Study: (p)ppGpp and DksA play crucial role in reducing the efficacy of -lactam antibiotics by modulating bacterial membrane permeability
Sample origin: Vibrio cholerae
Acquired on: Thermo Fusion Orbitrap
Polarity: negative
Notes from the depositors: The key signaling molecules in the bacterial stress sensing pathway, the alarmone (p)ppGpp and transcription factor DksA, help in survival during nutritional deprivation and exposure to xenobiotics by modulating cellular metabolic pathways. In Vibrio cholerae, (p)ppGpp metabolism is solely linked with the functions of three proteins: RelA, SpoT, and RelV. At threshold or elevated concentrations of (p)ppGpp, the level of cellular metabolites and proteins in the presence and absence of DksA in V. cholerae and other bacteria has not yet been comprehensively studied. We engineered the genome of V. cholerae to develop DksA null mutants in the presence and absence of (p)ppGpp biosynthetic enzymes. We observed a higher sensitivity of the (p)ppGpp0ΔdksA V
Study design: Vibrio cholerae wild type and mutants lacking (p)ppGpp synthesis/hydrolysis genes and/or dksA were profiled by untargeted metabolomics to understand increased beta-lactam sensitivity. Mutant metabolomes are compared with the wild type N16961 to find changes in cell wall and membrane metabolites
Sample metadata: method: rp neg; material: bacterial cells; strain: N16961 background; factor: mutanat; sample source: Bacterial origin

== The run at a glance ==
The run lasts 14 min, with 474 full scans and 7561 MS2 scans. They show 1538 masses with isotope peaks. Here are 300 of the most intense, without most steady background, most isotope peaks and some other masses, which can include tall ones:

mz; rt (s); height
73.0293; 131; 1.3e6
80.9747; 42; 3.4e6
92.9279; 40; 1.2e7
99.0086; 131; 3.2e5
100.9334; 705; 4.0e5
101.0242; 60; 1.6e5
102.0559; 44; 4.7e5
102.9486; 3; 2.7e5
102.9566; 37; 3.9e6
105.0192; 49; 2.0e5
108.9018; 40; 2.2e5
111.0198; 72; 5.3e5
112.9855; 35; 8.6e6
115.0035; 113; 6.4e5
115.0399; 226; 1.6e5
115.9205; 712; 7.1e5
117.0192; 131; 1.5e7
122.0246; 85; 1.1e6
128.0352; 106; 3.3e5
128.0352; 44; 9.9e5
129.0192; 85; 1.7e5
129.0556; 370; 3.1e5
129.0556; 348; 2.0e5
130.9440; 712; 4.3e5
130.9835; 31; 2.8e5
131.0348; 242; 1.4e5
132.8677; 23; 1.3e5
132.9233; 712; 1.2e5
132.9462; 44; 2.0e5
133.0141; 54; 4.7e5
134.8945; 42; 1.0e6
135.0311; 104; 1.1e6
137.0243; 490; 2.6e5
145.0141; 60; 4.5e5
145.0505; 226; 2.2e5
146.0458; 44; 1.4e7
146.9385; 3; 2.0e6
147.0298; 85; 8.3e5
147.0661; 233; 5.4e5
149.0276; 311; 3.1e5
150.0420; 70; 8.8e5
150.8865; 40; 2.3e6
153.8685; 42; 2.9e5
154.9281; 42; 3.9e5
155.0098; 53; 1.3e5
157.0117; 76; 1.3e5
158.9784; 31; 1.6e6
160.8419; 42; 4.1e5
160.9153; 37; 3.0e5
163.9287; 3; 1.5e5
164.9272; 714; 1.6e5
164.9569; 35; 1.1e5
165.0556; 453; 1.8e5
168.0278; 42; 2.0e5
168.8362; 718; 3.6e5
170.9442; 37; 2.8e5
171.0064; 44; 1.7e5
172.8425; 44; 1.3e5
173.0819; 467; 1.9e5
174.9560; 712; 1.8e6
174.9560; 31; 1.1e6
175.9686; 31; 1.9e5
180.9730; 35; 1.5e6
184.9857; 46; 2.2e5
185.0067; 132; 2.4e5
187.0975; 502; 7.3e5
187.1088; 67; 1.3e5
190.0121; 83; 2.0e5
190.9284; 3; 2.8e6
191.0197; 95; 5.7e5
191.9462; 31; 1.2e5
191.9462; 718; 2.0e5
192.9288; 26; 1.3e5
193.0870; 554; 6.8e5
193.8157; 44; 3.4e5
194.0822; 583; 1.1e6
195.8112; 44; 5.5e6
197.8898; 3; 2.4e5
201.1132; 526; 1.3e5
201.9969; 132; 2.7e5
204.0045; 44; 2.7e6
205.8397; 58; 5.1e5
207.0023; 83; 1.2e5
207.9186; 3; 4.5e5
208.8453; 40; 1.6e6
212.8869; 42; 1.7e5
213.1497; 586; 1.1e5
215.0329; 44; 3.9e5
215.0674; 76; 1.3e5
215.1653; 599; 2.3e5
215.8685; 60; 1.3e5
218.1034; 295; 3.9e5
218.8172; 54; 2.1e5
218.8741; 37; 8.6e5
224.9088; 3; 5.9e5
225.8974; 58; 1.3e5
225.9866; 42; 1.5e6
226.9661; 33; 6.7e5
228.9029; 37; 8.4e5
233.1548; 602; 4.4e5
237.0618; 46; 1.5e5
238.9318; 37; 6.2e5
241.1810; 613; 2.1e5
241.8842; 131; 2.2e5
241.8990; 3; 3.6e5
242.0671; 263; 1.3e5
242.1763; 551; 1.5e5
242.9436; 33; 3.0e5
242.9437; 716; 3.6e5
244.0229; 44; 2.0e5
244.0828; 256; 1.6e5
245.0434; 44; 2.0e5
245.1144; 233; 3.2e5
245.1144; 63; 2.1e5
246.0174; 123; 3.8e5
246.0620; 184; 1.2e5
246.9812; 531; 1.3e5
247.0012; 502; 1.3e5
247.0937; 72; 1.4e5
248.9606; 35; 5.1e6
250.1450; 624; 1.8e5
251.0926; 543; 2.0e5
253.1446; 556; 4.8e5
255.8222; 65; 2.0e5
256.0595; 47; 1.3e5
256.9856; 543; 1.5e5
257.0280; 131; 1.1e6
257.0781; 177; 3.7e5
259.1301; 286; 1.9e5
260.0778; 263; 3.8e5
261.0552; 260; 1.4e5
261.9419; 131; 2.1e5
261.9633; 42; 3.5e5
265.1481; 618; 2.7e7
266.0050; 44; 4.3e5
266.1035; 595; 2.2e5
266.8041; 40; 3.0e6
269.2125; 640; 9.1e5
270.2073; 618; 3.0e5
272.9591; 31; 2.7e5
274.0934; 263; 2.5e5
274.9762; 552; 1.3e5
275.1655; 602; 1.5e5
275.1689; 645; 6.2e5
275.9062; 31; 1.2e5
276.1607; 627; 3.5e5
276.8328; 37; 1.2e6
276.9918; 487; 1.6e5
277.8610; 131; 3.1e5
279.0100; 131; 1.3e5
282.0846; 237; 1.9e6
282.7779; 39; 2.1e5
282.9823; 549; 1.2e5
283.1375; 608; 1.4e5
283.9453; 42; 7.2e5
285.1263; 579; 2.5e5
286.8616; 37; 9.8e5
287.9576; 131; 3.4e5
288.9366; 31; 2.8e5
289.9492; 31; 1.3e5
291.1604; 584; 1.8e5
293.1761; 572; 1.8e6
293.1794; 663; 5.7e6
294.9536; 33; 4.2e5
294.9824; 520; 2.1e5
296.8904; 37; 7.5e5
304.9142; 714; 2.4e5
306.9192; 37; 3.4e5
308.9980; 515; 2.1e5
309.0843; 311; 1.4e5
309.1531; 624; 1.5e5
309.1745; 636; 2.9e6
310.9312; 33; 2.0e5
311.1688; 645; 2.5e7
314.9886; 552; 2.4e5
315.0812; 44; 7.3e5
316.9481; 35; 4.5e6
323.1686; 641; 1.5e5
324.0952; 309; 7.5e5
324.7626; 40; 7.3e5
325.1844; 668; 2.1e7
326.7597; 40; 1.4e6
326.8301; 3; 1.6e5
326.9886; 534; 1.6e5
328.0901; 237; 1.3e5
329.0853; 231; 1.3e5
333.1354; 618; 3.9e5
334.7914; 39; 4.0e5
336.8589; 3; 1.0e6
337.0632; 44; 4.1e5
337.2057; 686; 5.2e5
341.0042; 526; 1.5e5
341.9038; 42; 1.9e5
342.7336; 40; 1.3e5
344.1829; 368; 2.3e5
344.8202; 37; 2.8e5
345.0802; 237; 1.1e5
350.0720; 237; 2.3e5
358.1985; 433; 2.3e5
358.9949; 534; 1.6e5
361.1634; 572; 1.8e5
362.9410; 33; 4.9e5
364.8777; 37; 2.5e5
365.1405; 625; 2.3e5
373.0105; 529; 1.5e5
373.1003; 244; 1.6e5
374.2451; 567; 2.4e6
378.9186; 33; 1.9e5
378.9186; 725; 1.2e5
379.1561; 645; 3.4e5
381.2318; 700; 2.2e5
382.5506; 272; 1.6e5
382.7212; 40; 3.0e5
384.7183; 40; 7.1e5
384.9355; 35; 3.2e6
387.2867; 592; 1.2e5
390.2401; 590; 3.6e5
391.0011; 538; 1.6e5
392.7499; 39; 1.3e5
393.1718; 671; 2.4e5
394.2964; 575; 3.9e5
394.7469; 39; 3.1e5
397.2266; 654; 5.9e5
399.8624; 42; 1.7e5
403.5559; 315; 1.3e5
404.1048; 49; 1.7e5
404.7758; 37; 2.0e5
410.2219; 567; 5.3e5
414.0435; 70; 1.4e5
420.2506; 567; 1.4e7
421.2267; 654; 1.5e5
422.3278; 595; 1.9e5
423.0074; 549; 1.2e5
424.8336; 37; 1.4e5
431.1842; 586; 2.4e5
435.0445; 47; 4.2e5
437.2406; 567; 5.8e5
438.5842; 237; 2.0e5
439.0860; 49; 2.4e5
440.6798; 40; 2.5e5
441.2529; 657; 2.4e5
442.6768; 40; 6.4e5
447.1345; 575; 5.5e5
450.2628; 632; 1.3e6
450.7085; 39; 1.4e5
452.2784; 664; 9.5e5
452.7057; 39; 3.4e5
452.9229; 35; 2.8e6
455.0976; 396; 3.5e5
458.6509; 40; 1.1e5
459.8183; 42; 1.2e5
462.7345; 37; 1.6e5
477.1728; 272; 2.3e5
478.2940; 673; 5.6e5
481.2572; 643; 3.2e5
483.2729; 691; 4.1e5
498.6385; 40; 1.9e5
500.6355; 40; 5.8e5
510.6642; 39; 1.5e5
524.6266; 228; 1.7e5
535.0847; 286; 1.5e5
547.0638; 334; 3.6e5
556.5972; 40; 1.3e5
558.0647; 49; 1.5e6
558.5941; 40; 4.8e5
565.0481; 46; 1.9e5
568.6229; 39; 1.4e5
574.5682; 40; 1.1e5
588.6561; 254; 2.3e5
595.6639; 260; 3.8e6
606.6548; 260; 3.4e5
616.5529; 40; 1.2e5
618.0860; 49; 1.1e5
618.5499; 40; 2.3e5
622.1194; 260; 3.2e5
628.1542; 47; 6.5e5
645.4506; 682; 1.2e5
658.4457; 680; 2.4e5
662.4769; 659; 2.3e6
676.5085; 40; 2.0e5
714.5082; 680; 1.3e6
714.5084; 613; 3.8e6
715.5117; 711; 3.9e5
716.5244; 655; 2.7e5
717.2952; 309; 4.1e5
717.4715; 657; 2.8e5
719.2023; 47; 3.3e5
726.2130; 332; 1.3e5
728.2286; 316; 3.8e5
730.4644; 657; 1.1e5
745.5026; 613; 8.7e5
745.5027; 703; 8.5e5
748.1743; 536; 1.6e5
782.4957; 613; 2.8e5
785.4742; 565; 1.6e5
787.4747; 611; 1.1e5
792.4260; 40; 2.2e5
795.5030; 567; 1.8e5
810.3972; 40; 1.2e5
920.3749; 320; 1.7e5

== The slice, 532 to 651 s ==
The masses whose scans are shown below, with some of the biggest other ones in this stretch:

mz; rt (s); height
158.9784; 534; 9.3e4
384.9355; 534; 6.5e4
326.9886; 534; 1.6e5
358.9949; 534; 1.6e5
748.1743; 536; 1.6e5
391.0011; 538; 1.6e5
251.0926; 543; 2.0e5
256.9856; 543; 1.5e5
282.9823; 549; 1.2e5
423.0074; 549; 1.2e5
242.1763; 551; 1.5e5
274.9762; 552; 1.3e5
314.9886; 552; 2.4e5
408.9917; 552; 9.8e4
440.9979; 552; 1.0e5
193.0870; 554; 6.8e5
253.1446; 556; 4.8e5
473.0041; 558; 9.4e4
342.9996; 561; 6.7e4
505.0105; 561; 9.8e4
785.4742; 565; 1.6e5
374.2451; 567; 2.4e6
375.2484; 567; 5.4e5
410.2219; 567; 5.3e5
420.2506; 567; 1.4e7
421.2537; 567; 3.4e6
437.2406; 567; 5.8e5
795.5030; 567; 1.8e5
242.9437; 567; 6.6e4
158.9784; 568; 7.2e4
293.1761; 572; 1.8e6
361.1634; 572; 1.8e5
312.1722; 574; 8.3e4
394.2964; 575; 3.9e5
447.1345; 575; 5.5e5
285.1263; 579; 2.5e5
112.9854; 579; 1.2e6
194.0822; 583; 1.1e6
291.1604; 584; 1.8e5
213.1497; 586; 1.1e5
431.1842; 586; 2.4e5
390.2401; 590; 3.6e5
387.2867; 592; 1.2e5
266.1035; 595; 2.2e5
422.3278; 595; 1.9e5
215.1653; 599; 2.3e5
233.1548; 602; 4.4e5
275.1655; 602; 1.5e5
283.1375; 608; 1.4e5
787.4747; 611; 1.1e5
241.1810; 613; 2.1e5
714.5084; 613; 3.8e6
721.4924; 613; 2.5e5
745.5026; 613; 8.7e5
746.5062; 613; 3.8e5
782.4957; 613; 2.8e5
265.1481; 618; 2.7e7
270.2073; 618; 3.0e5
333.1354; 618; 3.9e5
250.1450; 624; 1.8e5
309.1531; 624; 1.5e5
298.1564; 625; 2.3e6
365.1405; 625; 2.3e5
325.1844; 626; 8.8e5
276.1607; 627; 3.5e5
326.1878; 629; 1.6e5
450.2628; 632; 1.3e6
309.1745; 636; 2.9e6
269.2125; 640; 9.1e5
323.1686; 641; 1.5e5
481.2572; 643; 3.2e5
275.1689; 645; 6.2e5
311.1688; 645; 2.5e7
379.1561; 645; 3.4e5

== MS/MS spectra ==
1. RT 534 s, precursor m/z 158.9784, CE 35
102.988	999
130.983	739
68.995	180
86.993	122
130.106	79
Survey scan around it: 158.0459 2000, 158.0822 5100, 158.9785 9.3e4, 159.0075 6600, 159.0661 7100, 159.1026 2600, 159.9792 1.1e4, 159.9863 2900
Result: Reads as magnesium adduct ion (MgC3H3O6-). A better scan would help confirm this. Estimated probability 0.84.

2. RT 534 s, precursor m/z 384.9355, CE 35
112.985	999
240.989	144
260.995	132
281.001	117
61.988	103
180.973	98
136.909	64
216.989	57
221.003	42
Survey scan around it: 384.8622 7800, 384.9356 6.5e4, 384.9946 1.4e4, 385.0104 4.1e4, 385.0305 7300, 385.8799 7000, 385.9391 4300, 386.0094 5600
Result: Reads as salt cluster ion (C6O6F9Na2-). Estimated probability 0.96. The spectrum may be mixed.

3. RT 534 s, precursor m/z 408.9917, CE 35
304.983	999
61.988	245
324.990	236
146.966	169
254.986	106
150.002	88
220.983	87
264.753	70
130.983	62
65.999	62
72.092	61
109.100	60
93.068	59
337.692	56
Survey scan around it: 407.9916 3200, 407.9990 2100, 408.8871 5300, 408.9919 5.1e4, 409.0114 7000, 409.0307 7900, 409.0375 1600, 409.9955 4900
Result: Likely inorganic or metal-containing ion. Estimated probability 0.80.

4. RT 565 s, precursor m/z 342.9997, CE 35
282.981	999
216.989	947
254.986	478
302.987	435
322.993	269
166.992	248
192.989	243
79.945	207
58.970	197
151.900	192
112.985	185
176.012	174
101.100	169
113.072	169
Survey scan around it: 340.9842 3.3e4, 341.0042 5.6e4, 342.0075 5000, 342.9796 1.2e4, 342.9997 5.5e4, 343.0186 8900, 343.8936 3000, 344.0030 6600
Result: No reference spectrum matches. No formula scored well. Losses from the precursor: HF to 322.993.

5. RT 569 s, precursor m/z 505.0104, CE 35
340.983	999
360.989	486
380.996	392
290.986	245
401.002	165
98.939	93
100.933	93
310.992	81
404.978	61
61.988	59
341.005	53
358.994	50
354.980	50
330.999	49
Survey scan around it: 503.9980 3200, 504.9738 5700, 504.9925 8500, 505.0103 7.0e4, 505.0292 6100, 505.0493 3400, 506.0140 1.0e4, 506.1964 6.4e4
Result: Likely inorganic or metal-containing ion. Estimated probability 0.80.

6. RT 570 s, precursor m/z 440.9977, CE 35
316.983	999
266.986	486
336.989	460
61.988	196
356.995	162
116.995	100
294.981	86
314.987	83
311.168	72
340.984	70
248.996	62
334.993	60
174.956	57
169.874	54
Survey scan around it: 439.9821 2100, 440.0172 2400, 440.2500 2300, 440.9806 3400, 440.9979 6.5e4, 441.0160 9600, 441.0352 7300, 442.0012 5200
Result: Likely inorganic or metal-containing ion. Estimated probability 0.80.

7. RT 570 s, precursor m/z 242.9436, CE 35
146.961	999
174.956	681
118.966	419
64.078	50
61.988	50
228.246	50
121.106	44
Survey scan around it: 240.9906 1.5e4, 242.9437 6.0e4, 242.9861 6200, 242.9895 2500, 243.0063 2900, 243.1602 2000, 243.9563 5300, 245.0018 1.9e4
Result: Likely inorganic or metal-containing ion. A better scan would help confirm this. Estimated probability 0.78.

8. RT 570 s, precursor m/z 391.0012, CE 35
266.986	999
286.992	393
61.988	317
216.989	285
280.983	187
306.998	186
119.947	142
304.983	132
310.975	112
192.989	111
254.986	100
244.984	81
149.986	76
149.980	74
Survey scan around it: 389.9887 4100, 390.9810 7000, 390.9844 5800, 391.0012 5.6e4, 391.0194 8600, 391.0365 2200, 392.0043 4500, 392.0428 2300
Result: Likely inorganic or metal-containing ion. Estimated probability 0.80.

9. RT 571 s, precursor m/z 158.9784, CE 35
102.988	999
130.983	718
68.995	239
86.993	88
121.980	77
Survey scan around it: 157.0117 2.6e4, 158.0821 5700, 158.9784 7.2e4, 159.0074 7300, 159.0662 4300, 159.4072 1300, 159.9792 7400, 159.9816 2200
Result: Reads as magnesium adduct ion (MgC3H3O6-). Estimated probability 0.86.

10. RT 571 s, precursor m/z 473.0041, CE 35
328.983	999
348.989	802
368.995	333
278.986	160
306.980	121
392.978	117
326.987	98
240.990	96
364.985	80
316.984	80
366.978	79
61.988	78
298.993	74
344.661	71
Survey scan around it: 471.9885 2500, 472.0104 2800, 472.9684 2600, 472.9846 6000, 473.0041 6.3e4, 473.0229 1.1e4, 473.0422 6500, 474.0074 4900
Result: Likely inorganic or metal-containing ion. A better scan would help confirm this. Estimated probability 0.78.

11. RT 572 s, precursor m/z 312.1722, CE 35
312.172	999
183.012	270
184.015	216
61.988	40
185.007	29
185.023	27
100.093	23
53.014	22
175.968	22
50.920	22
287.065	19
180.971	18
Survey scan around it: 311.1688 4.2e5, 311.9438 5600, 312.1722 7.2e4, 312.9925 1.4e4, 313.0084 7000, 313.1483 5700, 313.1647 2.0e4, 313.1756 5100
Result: Composition C17H27O3S-; not identified further. The selected precursor is its M+1 isotope peak.

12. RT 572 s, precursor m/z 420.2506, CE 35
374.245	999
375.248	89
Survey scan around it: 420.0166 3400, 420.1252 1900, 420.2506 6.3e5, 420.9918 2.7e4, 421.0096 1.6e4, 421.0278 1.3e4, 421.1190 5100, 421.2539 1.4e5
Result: Best ion formula, uncertain: C22H34N3O5-. Estimated probability 0.66.
Assigned peaks:
374.245 C21H32N3O3- loss of CH2O2

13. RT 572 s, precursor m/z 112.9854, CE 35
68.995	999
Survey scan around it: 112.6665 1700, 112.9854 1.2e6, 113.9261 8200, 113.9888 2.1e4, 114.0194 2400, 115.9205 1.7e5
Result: Likely Trifluoroacetic acid, O=C(O)C(F)(F)F (C2HF3O2, [M-H]-). Estimated probability 0.81. Class: Carboxylic acids and derivatives.
Structure candidates for C2HF3O2 [M-H]-, most likely first:
Trifluoroacetic acid, O=C(O)C(F)(F)F, p=81%
other, p=19%
Assigned peaks:
68.995 CF3- loss of CO2

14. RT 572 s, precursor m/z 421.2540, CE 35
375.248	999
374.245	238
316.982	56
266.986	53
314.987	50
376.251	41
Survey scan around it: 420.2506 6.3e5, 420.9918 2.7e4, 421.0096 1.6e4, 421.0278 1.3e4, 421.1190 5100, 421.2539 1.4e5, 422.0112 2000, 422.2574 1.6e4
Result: Best ion formula, uncertain: C22H34N3O5-. The selected precursor is its M+1 isotope peak.

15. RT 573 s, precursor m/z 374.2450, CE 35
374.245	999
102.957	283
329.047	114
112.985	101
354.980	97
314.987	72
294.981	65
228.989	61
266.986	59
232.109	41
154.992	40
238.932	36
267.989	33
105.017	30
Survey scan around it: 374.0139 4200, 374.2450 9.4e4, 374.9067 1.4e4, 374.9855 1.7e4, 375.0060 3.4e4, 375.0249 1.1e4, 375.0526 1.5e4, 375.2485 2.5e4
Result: Comes out with scan 12, and the two masses fit one molecule, C21H33N3O3, as [M+HCOO]- there and [M-H]- here. So this ion is probably C21H32N3O3-.

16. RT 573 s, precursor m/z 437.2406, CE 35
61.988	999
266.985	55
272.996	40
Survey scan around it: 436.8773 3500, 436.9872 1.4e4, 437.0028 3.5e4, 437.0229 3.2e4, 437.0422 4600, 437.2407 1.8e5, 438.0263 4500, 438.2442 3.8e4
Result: Appears at about the same time as scan 12, and together they fit one molecule, C21H33N3O3, as [M+HCOO]- there and [M+NO3]- here. From this scan alone: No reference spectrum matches. Tentative formulas, best first: C21H33N4O6- 0.14.

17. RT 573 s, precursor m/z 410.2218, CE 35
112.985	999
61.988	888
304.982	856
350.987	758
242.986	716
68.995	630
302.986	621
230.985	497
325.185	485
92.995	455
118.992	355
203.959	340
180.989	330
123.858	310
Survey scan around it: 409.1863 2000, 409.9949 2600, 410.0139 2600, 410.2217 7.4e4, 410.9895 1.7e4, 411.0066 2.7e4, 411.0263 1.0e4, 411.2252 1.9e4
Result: Comes out with scan 12, and together they fit one molecule, C21H33N3O3, as [M+HCOO]- there and [M+Cl]- here. That would make the ion C21H33ClN3O3-.

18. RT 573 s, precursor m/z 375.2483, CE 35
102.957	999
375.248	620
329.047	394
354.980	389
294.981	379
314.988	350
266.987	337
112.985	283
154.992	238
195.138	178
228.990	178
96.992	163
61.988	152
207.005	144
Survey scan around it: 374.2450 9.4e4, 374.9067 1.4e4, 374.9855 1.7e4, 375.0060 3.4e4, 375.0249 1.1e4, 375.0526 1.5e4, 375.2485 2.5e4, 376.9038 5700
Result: Best ion formula, uncertain: C21H32N3O3-. The selected precursor is its M+1 isotope peak. The spectrum may be mixed.

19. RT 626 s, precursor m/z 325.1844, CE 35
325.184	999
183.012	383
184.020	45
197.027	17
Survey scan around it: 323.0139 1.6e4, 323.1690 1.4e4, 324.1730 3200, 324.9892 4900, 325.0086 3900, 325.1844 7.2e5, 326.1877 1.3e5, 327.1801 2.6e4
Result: Tentatively 4-dodecan-6-ylbenzenesulfonic acid, CCCCCCC(CCCCC)c1ccc(S(=O)(=O)O)cc1 or a related isomer (C18H30O3S, [M-H]-). Estimated probability 0.52. Class: Benzene and substituted derivatives.
Assigned peaks:
325.184 C18H29O3S- (precursor)
197.027 C9H9O3S-
184.020 C8H8O3S-•
183.012 C8H7O3S-

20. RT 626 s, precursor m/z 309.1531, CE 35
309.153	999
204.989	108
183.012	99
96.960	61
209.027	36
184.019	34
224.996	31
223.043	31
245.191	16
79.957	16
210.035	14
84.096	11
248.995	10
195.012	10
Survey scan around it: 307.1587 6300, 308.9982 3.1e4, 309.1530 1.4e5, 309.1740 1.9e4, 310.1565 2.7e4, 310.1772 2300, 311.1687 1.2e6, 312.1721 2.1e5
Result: C17H25O3S-; most likely C17H26O3S as [M-H]-. No structure assigned. Estimated probability 0.97.
Structure candidates for C17H26O3S [M-H]-, most likely first:
CCCCCCC1CCC(C)c2ccc(S(=O)(=O)O)cc21, p=40%
CCCCCCC1CCC(C)c2cc(S(=O)(=O)O)ccc21 (in silico), p=4%
other, p=56%
Assigned peaks:
309.153 C17H25O3S- (precursor)
245.191 C17H25O- loss of O2S
223.043 C11H11O3S- loss of C6H14
210.035 C10H10O3S-•
209.027 C10H9O3S-
195.012 C9H7O3S-
184.019 C8H8O3S-•
183.012 C8H7O3S-

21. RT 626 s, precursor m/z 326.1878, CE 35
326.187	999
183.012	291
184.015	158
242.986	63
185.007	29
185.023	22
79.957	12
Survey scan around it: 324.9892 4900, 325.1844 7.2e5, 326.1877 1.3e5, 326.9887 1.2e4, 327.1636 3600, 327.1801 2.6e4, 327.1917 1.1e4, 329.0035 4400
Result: Tentatively 4-dodecan-6-ylbenzenesulfonic acid, CCCCCCC(CCCCC)c1ccc(S(=O)(=O)O)cc1 or a related isomer (C18H30O3S, [M-H]-). The selected precursor is its M+1 isotope peak. Estimated probability 0.51.

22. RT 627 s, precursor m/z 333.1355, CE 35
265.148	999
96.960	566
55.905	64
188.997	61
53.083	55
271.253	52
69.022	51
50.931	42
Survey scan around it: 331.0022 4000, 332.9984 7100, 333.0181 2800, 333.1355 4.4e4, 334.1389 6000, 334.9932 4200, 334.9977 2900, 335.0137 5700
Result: [M-H+HCOONa]- of C12H26O4S; probably Dodecyl sulfate, CCCCCCCCCCCCOS(=O)(=O)O or a near isomer. Estimated probability 0.85. Class: Organic sulfuric acids and derivatives. This ion alone may not settle the call.
Assigned peaks:
265.148 C12H25O4S- loss of CHNaO2
96.960 HO4S-

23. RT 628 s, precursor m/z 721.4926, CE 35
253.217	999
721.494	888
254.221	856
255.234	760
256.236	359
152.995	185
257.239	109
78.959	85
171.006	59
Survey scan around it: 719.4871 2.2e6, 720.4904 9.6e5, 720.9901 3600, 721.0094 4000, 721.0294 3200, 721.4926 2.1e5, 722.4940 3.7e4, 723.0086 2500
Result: Composition C38H72O10P-; not identified further. The selected precursor is its M+2 isotope peak.

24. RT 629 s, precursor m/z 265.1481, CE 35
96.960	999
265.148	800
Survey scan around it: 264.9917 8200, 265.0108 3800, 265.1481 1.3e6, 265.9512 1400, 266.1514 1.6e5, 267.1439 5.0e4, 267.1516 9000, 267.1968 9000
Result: Elutes with scan 22, and together they fit one molecule, C12H26O4S, as [M-H+HCOONa]- there and [M-H]- here. Dodecyl sulfate, CCCCCCCCCCCCOS(=O)(=O)O or a close isomer (C12H26O4S, [M-H]-). Estimated probability 0.91. Class: Organic sulfuric acids and derivatives.
Assigned peaks:
265.148 C12H25O4S- (precursor)
96.960 HO4S-

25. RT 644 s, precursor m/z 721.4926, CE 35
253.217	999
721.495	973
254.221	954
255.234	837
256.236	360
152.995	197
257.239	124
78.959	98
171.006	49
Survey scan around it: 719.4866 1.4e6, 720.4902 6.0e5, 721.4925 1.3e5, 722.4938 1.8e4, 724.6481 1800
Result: Composition C38H72O10P-; not identified further. The selected precursor is its M+2 isotope peak.

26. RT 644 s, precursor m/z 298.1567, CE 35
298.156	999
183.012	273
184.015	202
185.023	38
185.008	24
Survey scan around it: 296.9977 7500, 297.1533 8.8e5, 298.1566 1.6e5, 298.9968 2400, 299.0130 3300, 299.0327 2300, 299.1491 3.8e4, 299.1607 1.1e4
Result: C16H25O3S-; most likely C16H26O3S as [M-H]-. No structure assigned. Estimated probability 0.93. Class: Benzene and substituted derivatives. The selected precursor is its M+1 isotope peak.

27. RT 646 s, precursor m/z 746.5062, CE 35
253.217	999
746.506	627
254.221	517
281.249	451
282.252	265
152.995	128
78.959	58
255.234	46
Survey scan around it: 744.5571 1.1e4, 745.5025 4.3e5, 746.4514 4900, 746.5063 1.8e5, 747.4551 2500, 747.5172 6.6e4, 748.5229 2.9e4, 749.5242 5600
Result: Best ion formula, uncertain: C40H74O10P-.

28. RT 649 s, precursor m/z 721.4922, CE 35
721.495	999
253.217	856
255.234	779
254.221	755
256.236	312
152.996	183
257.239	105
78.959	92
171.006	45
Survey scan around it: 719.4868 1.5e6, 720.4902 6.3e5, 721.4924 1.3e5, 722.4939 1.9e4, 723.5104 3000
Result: Composition C38H72O10P-; not identified further. The selected precursor is its M+2 isotope peak.

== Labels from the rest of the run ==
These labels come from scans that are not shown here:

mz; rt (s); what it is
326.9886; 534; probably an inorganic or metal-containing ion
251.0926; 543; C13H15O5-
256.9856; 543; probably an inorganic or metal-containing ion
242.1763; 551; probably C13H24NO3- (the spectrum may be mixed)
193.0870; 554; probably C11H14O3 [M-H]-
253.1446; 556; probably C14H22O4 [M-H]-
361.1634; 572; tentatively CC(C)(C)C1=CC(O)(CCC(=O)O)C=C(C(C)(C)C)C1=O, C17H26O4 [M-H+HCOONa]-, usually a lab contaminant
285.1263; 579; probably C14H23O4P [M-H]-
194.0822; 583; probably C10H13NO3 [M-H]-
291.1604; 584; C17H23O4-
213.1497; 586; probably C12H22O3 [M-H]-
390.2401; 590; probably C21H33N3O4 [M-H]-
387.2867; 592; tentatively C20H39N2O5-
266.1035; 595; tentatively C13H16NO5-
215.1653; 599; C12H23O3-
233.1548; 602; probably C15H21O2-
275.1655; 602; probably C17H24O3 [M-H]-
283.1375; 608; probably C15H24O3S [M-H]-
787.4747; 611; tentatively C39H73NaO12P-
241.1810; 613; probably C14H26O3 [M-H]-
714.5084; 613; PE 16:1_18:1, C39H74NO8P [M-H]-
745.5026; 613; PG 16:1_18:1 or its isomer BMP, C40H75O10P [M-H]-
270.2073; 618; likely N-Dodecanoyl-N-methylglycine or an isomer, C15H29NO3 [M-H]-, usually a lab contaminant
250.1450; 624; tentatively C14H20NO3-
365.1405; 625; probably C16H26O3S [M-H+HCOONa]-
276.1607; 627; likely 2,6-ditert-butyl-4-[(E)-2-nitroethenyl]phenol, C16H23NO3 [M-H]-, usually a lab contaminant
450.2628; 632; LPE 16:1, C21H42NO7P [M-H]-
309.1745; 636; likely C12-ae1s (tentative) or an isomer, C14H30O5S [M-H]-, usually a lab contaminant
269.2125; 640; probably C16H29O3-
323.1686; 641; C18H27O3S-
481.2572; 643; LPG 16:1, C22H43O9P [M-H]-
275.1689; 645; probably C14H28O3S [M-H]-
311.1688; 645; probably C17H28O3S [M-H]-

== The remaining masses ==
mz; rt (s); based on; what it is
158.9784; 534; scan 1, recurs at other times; probably a magnesium adduct ion (perhaps background, or a peak's tail)
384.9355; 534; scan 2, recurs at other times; probably a salt cluster ion (perhaps background, or a peak's tail)
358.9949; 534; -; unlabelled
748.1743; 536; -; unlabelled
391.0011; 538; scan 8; probably an inorganic or metal-containing ion
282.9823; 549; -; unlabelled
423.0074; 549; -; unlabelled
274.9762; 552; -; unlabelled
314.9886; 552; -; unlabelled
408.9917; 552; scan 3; probably an inorganic or metal-containing ion
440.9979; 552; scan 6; probably an inorganic or metal-containing ion
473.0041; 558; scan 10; probably an inorganic or metal-containing ion
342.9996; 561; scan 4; unlabelled
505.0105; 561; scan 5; probably an inorganic or metal-containing ion
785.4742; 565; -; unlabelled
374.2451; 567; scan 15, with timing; probably [M-H]- of the molecule that gives 420.2506 (tentatively C21H33N3O3)
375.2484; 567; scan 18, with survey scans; probably an isotope peak of 374.2451
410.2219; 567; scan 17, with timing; probably [M+Cl]- of the molecule that gives 420.2506 (tentatively C21H33N3O3)
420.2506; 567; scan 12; tentatively C22H34N3O5-, which with 374.2451, 410.2219 and 437.2406 fits [M+HCOO]- of C21H33N3O3
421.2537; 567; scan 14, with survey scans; probably an isotope peak of 420.2506
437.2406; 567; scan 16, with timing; probably [M+NO3]- of the molecule that gives 420.2506 (tentatively C21H33N3O3)
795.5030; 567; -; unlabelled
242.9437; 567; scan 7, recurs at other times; probably an inorganic or metal-containing ion (perhaps background, or a peak's tail)
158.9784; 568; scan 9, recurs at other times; probably a magnesium adduct ion (perhaps background, or a peak's tail)
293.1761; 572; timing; probably [M-H]- of the molecule that gives 361.1634 (tentatively CC(C)(C)C1=CC(O)(CCC(=O)O)C=C(C(C)(C)C)C1=O), usually a lab contaminant
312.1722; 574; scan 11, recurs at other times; perhaps an isotope peak of C17H27O3S- (perhaps background, or a peak's tail)
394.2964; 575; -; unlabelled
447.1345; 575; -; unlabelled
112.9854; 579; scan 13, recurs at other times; likely Trifluoroacetic acid, C2HF3O2 [M-H]-, usually a lab contaminant (perhaps background, or a peak's tail)
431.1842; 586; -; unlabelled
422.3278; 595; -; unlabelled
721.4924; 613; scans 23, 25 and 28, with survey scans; probably an isotope peak of 720.4904
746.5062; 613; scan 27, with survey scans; probably an isotope peak of 745.5026
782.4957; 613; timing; probably [M-H+HCOONa]- of the molecule that gives 714.5084 (PE 16:1_18:1)
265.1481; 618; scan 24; Dodecyl sulfate or an isomer, C12H26O4S [M-H]-, usually a lab contaminant
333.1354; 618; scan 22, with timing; probably [M-H+HCOONa]- of the molecule that gives 265.1481 (Dodecyl sulfate or an isomer), usually a lab contaminant
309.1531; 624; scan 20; probably C17H26O3S [M-H]-
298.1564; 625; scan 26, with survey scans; probably an isotope peak of 297.1532
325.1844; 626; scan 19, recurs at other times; tentatively 4-dodecan-6-ylbenzenesulfonic acid or an isomer, C18H30O3S [M-H]-, usually a lab contaminant (perhaps background, or a peak's tail)
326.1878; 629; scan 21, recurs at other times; perhaps an isotope peak of C18H29O3S- (perhaps background, or a peak's tail)
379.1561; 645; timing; probably [M-H+HCOONa]- of the molecule that gives 311.1688 (C17H28O3S)

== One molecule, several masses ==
- At 567 s, 4 masses probably come from one molecule, C21H33N3O3: 420.2506 [M+HCOO]-, 374.2451 [M-H]-, 410.2219 [M+Cl]- and 437.2406 [M+NO3]-.
- At 572 s, 2 masses probably come from one molecule, tentatively CC(C)(C)C1=CC(O)(CCC(=O)O)C=C(C(C)(C)C)C1=O (C17H26O4), usually a lab contaminant: 361.1634 [M-H+HCOONa]- and 293.1761 [M-H]-.
- At 613 s, 2 masses probably come from one molecule, PE 16:1_18:1 (C39H74NO8P): 714.5084 [M-H]- and 782.4957 [M-H+HCOONa]-.
- At 618 s, 2 masses probably come from one molecule, Dodecyl sulfate or an isomer (C12H26O4S), usually a lab contaminant: 265.1481 [M-H]- and 333.1354 [M-H+HCOONa]-.
- At 645 s, 2 masses probably come from one molecule, C17H28O3S: 311.1688 [M-H]- and 379.1561 [M-H+HCOONa]-.